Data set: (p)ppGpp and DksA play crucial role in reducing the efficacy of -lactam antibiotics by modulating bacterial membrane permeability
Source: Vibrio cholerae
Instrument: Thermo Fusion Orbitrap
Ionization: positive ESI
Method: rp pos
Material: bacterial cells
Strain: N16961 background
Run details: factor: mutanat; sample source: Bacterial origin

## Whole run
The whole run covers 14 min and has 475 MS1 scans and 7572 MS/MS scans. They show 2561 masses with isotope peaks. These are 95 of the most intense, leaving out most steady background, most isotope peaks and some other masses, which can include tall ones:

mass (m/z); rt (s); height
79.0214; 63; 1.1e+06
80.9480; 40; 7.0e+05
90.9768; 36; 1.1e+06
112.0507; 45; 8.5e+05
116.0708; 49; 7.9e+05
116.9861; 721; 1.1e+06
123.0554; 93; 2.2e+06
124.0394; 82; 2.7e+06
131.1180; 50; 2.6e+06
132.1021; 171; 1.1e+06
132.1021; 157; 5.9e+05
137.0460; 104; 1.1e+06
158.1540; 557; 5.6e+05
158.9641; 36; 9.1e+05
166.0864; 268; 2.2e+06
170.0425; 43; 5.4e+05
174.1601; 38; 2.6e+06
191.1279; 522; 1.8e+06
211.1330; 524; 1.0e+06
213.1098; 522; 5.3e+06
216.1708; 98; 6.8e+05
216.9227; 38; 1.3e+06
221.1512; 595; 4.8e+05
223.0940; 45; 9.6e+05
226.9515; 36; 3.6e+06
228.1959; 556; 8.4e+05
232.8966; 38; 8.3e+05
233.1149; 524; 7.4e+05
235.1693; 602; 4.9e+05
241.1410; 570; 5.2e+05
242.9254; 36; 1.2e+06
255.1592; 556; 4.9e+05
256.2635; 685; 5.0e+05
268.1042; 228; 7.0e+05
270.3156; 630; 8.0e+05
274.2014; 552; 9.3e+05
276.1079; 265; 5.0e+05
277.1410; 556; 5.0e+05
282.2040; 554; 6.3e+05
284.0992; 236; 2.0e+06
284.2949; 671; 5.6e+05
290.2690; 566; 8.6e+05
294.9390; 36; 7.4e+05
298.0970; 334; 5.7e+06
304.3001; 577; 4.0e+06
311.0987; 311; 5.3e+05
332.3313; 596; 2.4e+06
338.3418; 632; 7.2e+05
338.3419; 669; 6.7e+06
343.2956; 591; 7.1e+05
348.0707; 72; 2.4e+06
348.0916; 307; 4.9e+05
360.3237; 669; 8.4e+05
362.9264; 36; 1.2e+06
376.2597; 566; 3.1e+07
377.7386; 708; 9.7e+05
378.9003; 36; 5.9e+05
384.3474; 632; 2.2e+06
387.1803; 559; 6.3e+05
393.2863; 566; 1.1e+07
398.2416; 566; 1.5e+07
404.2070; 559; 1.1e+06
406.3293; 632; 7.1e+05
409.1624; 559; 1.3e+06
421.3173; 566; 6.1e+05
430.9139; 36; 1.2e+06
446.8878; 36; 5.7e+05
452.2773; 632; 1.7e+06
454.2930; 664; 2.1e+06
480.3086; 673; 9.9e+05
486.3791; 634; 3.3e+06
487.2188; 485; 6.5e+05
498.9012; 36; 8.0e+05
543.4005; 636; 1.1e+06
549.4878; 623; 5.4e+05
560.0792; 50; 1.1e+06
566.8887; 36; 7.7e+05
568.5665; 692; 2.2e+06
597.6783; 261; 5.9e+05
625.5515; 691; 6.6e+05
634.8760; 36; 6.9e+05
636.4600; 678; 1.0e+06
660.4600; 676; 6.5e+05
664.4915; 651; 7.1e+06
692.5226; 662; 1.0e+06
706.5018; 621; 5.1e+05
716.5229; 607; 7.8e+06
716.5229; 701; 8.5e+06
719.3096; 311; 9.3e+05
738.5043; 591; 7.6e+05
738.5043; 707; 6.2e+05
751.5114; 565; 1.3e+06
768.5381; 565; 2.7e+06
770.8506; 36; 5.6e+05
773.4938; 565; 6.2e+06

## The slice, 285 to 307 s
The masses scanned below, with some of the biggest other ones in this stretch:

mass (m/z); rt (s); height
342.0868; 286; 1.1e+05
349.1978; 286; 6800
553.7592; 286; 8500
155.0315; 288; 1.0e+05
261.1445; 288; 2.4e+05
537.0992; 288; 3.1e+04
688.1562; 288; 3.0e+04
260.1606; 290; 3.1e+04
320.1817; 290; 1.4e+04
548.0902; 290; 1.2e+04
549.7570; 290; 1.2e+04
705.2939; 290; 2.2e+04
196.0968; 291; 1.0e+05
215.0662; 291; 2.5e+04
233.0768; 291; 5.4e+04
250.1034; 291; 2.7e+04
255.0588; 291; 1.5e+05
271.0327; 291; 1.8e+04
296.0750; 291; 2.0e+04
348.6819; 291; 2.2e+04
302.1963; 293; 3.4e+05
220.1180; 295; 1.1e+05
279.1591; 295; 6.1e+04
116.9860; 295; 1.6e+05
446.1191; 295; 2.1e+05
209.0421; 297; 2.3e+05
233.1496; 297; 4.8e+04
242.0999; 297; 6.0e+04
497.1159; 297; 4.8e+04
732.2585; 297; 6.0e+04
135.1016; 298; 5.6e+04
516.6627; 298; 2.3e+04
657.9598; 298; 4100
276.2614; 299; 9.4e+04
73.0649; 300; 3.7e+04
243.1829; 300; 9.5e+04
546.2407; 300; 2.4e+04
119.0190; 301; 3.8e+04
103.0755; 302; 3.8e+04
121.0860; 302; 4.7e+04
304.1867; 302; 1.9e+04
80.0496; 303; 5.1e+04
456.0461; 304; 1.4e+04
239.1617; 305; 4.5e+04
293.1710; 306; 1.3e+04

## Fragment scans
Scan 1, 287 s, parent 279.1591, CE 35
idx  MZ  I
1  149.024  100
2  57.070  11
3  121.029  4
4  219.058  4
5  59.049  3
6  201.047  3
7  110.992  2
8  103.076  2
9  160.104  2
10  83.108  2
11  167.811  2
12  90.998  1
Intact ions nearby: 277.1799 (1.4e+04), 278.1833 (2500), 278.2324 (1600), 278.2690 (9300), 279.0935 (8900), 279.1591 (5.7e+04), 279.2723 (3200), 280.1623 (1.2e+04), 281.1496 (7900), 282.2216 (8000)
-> Likely Dibutyl phthalate, CCCCOC(=O)c1ccccc1C(=O)OCCCC or a close isomer (C16H22O4, [M+H]+). Likely class: Benzene and substituted derivatives.
Peak formulas, by exact mass: 57.070 C4H9+; 121.029 C7H5O2+; 149.024 C8H5O3+

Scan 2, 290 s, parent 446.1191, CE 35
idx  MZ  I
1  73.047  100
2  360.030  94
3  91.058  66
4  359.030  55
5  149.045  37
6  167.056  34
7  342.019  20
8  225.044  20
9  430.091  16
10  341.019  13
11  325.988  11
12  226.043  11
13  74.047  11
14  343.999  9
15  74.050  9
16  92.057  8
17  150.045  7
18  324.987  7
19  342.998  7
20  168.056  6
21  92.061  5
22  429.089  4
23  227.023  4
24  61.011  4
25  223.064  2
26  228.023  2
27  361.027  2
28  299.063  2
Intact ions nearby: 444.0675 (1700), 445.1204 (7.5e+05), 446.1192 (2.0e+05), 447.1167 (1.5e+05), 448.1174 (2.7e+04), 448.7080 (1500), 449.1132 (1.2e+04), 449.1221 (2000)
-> Reads as siloxane background ion.

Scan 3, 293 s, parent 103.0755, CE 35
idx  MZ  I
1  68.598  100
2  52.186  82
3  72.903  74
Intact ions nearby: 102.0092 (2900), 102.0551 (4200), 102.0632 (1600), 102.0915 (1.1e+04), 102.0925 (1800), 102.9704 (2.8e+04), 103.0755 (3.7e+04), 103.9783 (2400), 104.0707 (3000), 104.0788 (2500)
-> Ion formula probably C5H11O2+. This scan alone may not settle the call. Much of the strong signal is not assigned to this ion.

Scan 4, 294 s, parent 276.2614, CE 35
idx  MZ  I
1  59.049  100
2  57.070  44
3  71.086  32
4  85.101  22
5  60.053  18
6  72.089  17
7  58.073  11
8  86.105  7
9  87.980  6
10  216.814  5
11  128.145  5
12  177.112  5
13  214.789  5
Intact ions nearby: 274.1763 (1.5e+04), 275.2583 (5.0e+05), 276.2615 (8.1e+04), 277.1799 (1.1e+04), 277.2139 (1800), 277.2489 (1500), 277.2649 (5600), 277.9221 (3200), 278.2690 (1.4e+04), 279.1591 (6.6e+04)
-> C16H35O3+; most likely C16H34O3 as [M+H]+. No structure assigned. The selected precursor is its M+1 isotope peak.

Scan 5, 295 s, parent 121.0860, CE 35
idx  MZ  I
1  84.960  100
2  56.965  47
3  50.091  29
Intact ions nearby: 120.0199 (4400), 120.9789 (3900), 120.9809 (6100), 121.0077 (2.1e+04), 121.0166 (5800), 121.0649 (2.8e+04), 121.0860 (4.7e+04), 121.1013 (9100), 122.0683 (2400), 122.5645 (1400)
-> Ion formula probably C5H13O3+. Much of the strong signal is not assigned to this ion. The spectrum may be mixed.

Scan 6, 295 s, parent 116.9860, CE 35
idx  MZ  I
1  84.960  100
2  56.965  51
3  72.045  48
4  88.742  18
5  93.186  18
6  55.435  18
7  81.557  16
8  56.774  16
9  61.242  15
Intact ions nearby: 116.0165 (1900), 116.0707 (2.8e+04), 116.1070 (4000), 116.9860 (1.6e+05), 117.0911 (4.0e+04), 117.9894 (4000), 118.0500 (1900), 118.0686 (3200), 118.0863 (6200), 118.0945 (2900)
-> Reads as inorganic or metal-containing ion. This scan alone may not settle the call.

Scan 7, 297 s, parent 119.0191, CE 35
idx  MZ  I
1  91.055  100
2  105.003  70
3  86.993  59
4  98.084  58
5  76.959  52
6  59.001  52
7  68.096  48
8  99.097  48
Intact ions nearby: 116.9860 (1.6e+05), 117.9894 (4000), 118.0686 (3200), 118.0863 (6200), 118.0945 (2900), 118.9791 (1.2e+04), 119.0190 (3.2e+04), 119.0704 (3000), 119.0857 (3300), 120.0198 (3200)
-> Probably not a sample metabolite as such: magnesium adduct ion, MgC2H7O4+. This scan alone may not settle the call.

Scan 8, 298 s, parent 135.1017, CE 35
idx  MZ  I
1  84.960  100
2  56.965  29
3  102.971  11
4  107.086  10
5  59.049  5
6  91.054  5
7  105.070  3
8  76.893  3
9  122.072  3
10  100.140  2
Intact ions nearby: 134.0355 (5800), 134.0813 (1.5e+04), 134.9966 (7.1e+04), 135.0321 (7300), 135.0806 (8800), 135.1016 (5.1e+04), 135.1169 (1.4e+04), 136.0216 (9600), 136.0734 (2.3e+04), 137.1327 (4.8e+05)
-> Ion formula probably C6H15O3+. Much of the strong signal is not assigned to this ion. The spectrum may be mixed.

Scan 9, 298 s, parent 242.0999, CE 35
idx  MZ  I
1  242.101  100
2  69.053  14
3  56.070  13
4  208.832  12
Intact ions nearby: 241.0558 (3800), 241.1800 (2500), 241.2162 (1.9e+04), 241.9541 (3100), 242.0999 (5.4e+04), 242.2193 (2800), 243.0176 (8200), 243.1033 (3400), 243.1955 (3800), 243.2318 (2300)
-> Ion formula C9H17NNaO5+; adduct and structure open. This ion alone may not settle the call.

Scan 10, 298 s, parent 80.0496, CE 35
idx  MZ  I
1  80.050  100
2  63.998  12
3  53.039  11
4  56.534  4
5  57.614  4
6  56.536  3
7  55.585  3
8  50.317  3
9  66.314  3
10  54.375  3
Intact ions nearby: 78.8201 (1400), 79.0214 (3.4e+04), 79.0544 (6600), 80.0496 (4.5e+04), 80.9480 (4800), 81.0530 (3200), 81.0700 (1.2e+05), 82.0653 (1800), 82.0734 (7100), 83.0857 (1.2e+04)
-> Ion formula probably C5H6N+.

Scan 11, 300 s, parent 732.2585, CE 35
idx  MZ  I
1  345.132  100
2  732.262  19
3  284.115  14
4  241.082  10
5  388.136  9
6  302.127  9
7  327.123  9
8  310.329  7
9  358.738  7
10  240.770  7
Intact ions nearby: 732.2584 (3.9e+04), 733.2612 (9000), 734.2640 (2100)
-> Unknown.

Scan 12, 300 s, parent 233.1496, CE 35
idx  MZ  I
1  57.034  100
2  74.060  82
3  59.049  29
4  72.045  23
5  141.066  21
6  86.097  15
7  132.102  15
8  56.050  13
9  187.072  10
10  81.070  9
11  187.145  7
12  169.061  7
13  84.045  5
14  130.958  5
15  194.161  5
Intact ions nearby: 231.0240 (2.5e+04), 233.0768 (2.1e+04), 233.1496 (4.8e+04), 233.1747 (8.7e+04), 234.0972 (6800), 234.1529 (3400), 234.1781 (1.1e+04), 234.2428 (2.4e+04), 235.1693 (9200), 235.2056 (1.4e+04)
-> Ion formula C10H21N2O4+; adduct and structure open.
Peak formulas, by exact mass: 56.050 C3H6N+; 57.034 C3H5O+; 59.049 C3H7O+; 72.045 C3H6NO+; 74.060 C3H8NO+; 81.070 C6H9+; 84.045 C4H6NO+; 86.097 C5H12N+; 132.102 C6H14NO2+; 187.145 C9H19N2O2+ loss of CH2O2

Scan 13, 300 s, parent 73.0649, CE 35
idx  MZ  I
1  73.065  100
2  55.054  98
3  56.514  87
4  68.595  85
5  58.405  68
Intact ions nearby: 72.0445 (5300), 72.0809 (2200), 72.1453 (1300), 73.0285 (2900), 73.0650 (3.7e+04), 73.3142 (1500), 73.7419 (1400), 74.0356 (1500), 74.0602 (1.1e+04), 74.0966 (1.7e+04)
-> Ion formula C4H9O+; adduct and structure open. This scan alone may not settle the call.

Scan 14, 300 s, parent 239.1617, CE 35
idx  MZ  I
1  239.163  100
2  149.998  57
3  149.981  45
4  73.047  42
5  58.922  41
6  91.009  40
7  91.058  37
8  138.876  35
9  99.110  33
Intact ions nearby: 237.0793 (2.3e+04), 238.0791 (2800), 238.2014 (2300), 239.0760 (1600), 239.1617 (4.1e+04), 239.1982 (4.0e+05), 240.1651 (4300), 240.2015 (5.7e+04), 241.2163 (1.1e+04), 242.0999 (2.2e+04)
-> Reads as siloxane background ion. This scan alone may not settle the call. The spectrum may be mixed.

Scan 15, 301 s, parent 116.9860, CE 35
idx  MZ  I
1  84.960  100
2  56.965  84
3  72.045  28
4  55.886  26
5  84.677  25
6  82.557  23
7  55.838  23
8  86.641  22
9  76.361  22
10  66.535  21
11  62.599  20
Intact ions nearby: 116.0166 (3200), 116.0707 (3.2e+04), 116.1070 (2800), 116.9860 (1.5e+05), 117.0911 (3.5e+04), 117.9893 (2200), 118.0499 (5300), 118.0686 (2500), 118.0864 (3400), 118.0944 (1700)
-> Reads as inorganic or metal-containing ion. This scan alone may not settle the call.

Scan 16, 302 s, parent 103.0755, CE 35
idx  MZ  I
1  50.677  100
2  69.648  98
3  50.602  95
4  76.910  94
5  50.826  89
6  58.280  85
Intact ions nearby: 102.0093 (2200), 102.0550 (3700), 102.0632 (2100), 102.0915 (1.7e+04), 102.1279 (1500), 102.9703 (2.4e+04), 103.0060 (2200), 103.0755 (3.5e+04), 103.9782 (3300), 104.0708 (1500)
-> Ion formula probably C5H11O2+. This scan alone may not settle the call. Much of the strong signal is not assigned to this ion.

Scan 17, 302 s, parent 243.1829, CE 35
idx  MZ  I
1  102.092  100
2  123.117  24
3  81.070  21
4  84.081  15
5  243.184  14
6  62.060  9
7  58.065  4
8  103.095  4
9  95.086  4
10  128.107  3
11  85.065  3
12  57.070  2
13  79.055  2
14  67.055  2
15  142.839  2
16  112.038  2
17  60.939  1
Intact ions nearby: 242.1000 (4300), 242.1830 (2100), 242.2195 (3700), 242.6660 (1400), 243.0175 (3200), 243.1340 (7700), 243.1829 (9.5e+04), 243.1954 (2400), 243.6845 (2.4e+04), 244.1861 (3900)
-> Reads as multiply charged ion. This ion alone may not settle the call.

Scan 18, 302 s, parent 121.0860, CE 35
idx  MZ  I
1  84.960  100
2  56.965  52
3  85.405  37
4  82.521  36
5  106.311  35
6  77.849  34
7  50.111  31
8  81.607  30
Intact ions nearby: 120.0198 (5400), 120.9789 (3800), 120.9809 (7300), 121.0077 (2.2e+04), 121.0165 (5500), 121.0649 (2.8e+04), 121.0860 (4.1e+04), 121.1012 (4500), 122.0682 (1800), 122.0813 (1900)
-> Ion formula probably C5H13O3+. Much of the strong signal is not assigned to this ion. The spectrum may be mixed.

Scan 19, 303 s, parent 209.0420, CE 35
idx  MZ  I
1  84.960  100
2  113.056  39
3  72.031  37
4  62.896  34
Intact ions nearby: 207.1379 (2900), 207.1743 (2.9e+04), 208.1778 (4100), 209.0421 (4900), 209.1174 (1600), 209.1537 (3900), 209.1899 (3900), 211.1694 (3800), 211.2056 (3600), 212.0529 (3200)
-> Reads as inorganic or metal-containing ion. This scan alone may not settle the call. The spectrum may be mixed.

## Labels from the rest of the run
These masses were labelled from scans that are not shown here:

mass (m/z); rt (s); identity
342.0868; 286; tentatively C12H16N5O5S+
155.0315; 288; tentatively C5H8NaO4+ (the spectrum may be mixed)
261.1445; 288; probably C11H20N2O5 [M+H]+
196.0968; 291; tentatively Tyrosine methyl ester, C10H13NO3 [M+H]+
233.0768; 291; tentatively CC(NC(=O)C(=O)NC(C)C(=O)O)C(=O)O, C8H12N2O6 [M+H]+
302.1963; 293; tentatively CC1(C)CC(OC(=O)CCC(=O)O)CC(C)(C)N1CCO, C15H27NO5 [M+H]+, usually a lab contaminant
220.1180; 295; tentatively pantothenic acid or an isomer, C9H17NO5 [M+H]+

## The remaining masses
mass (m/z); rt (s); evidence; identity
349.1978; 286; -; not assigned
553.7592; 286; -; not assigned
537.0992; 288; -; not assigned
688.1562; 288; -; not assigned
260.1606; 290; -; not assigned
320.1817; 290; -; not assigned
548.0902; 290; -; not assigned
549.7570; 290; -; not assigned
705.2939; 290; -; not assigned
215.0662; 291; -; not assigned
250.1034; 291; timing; probably [M+NH4]+ of the molecule that gives 233.0768 (tentatively CC(NC(=O)C(=O)NC(C)C(=O)O)C(=O)O)
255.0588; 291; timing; probably [M+Na]+ of the molecule that gives 233.0768 (tentatively CC(NC(=O)C(=O)NC(C)C(=O)O)C(=O)O)
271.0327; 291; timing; probably [M+K]+ of the molecule that gives 233.0768 (tentatively CC(NC(=O)C(=O)NC(C)C(=O)O)C(=O)O)
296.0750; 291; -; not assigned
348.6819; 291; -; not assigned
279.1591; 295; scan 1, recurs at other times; likely Dibutyl phthalate or an isomer, C16H22O4 [M+H]+, usually a lab contaminant (perhaps background, or a peak's tail)
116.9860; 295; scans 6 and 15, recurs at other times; probably an inorganic or metal-containing ion (perhaps background, or a peak's tail)
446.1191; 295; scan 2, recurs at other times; probably a siloxane background ion (perhaps background, or a peak's tail)
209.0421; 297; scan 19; probably an inorganic or metal-containing ion
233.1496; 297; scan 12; C10H21N2O4+
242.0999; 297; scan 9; probably C9H17NNaO5+
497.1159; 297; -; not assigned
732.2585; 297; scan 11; not assigned
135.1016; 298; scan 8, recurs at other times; tentatively C6H15O3+ (the spectrum may be mixed) (perhaps background, or a peak's tail)
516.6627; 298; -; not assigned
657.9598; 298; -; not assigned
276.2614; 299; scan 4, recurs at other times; perhaps an isotope peak of C16H35O3+ (perhaps background, or a peak's tail)
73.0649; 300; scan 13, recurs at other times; probably C4H9O+ (perhaps background, or a peak's tail)
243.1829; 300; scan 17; probably a multiply charged ion
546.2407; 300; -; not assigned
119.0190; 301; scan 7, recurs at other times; probably a magnesium adduct ion (perhaps background, or a peak's tail)
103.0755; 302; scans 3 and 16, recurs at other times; tentatively C5H11O2+ (the spectrum may be mixed) (perhaps background, or a peak's tail)
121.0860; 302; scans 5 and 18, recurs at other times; tentatively C5H13O3+ (the spectrum may be mixed) (perhaps background, or a peak's tail)
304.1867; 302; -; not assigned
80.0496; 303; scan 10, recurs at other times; tentatively C5H6N+ (perhaps background, or a peak's tail)
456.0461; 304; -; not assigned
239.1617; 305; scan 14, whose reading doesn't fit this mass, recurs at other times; not assigned (perhaps background, or a peak's tail)
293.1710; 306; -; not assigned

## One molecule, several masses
- At 291 s, 4 masses probably come from one molecule, tentatively CC(NC(=O)C(=O)NC(C)C(=O)O)C(=O)O (C8H12N2O6): 233.0768 [M+H]+, 255.0588 [M+Na]+, 250.1034 [M+NH4]+ and 271.0327 [M+K]+.